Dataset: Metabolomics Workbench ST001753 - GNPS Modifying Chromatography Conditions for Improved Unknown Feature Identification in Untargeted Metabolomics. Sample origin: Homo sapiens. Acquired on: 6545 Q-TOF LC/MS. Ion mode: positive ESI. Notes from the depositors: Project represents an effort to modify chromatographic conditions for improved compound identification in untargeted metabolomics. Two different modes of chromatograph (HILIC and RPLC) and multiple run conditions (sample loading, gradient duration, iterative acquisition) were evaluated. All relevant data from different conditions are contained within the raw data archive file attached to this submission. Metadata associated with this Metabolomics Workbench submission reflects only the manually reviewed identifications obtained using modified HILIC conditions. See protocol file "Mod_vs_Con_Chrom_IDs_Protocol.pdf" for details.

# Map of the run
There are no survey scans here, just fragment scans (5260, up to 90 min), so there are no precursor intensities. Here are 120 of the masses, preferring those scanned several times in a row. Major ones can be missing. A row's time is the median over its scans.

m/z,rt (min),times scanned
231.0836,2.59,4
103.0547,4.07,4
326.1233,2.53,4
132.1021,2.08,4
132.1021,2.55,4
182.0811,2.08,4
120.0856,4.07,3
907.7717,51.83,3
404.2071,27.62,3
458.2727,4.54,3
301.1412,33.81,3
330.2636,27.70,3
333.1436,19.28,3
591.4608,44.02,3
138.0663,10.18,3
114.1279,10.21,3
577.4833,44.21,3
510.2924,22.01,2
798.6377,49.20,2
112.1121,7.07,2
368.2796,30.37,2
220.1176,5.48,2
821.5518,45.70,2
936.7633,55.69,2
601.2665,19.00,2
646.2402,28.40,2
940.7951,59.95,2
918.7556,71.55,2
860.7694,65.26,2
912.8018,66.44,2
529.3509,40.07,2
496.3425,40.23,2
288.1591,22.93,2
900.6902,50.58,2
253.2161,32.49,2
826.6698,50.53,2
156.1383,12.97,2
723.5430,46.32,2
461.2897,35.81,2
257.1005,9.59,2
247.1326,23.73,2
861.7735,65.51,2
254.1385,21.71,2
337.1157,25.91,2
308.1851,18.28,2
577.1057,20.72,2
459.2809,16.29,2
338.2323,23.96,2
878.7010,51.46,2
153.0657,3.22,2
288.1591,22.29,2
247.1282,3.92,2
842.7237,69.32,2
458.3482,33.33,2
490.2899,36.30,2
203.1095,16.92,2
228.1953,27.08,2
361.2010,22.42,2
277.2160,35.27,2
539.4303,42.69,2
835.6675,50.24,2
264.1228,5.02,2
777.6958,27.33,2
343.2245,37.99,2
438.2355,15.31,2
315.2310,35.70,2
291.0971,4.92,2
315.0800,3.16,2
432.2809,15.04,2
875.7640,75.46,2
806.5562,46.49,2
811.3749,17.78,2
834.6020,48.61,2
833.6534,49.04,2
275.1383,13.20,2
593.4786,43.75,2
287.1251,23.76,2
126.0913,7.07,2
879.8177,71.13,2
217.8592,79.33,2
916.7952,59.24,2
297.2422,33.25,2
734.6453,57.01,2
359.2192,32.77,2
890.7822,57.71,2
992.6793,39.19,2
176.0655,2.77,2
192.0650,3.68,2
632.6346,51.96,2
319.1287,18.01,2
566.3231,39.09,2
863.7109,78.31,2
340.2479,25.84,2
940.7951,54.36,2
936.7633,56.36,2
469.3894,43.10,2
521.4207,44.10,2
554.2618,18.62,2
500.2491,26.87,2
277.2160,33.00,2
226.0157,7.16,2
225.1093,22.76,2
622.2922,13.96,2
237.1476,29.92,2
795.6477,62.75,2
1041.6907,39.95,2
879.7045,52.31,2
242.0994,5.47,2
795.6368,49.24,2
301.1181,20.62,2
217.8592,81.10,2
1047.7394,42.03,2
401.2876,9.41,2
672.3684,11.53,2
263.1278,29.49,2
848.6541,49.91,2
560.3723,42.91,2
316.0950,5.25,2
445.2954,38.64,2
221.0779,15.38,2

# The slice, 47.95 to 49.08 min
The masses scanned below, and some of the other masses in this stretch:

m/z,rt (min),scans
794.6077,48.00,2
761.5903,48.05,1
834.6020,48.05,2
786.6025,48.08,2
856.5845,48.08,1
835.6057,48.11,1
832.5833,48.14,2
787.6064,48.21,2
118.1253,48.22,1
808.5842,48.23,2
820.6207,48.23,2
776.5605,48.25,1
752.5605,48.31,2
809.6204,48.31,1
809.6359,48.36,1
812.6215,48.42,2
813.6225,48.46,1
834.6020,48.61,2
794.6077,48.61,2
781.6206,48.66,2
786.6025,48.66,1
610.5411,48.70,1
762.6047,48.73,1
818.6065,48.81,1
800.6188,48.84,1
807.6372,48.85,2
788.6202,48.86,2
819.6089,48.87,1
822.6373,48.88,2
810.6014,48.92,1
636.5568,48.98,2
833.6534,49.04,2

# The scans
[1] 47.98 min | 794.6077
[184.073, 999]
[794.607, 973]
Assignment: Ion C46H85NO7P+, likely [M+H]+ of C46H84NO7P; structure open. Likely class: Glycerophospholipids.

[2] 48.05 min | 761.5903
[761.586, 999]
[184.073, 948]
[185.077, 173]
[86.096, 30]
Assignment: Probably PC 34:1, C42H82NO8P, as [M+H]+. What was isolated is the M+1 isotope of that ion.

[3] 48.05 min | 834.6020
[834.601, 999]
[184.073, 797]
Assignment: [M+H]+ of PC 40:6, C48H84NO8P.

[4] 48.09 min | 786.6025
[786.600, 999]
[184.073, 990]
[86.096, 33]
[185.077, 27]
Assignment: The ion is C44H85NO8P+. Likely class: Glycerophospholipids.

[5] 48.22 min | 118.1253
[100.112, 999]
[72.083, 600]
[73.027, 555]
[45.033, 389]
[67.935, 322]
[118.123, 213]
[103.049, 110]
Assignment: Losses from the precursor: C2H6O to 72.083.

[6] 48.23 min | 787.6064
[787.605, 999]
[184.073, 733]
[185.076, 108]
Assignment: Best ion formula, uncertain: C44H85NO8P+. What was isolated is the M+1 isotope of that ion.

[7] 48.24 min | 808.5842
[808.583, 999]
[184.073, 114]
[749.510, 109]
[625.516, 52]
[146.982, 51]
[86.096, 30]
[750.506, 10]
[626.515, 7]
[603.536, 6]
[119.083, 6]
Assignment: Best ion formula, uncertain: C44H84NNaO8P+. Likely class: Glycerophospholipids. A better scan would help confirm this.

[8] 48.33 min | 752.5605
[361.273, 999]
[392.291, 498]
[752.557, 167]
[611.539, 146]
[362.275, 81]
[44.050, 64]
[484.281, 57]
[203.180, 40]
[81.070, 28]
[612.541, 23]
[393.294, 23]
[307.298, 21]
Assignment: Assigned ions: 611.539 C41H71O3+, 392.291 C20H43NO4P+, 361.273 C23H37O3+, 44.050 C2H6N+. [M+H]+ of PE O-38:5, C43H78NO7P.

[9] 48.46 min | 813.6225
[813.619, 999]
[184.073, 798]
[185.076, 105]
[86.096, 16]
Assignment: [M+H]+ of PC 38:3, C46H86NO8P. What was isolated is the M+1 isotope of that ion.

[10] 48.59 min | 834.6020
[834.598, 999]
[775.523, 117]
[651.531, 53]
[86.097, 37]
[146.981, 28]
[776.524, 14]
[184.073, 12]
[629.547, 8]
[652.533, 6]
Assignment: Fragments: 146.981 C2H5NaO4P+, 86.097 C5H12N+. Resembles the [M+Na]+ spectrum of PC 36:2 (m/z 808.5827); the precursor differs by +C2H2. (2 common, 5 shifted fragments) Formula C46H86NO8P, [M+Na]+. Probably C2H2 more (two carbons and a double bond); the site is not known.

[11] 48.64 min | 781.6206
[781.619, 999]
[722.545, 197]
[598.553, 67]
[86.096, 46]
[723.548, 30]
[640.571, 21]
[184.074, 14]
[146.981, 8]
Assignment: Fragments: 722.545 C40H78NNaO6P+, 86.096 C5H12N+. [M+Na]+ of SM 38:1;O2, C43H87N2O6P.

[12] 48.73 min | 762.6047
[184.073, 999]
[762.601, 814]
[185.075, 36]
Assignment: Ion C42H85NO8P+, likely [M+H]+ of C42H84NO8P; structure open. Likely class: Glycerophospholipids.

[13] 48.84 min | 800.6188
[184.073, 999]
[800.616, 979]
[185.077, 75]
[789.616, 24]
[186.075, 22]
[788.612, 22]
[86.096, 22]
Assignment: The ion is C45H87NO8P+. Likely class: Glycerophospholipids.

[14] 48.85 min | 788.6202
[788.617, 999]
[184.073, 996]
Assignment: Ion C44H87NO8P+, likely [M+H]+ of C44H86NO8P; structure open. Likely class: Glycerophospholipids.

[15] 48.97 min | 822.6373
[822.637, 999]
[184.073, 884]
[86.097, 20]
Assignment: Ion C48H89NO7P+, likely [M+H]+ of C48H88NO7P; structure open. Likely class: Glycerophospholipids.

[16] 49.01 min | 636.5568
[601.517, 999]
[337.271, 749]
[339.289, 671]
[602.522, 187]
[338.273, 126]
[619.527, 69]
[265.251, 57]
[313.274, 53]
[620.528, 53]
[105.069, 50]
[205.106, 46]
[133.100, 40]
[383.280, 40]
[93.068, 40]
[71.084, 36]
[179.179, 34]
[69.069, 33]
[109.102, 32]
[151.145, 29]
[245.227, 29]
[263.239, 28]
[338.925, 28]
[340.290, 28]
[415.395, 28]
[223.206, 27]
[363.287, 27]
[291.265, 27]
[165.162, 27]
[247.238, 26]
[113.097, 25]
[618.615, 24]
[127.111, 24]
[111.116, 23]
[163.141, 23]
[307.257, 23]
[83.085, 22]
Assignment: The fragments point to diacylglycerol: DG 18:1_18:2, C39H70O5, [M+NH4]+.

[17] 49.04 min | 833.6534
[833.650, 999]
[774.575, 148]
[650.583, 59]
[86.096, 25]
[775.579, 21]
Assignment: Ion C47H91N2NaO6P+, likely [M+Na]+ of C47H91N2O6P; structure open. Likely class: Sphingolipids.

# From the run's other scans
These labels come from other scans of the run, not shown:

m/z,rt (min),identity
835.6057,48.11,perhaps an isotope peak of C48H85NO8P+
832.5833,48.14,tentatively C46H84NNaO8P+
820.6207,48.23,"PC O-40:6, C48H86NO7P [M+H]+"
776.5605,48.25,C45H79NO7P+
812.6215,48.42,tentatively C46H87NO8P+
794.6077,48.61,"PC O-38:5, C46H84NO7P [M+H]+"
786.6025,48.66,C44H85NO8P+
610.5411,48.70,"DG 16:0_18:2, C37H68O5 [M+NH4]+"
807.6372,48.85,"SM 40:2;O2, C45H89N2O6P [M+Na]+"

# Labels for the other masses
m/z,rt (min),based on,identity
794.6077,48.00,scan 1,probably C46H84NO7P [M+H]+
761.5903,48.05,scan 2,perhaps an isotope peak of C42H83NO8P+
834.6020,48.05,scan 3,"PC 40:6, C48H84NO8P [M+H]+"
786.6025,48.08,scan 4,C44H85NO8P+
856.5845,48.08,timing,probably [M+Na]+ of the molecule that gives 834.6020 (PC 40:6)
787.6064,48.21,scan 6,perhaps an isotope peak of C44H85NO8P+
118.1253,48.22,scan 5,unknown
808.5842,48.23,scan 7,tentatively C44H84NNaO8P+
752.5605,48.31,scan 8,"PE O-38:5, C43H78NO7P [M+H]+"
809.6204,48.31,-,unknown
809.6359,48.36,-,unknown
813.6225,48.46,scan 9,perhaps an isotope peak of C46H87NO8P+
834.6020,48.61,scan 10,probably C46H86NO8P [M+Na]+
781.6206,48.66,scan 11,"SM 38:1;O2, C43H87N2O6P [M+Na]+"
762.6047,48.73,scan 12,probably C42H84NO8P [M+H]+
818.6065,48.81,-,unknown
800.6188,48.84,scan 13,C45H87NO8P+
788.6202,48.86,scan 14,probably C44H86NO8P [M+H]+
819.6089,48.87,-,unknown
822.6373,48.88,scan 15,probably C48H88NO7P [M+H]+
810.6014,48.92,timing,probably [M+Na]+ of the molecule that gives 788.6202 (C44H86NO8P)
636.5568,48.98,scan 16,"DG 18:1_18:2, C39H70O5 [M+NH4]+"
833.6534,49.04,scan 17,probably C47H91N2O6P [M+Na]+

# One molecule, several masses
- At 48.05 min, 2 masses probably come from one molecule, PC 40:6 (C48H84NO8P): 834.6020 [M+H]+ and 856.5845 [M+Na]+.
- At 48.86 min, 2 masses probably come from one molecule, C44H86NO8P: 788.6202 [M+H]+ and 810.6014 [M+Na]+.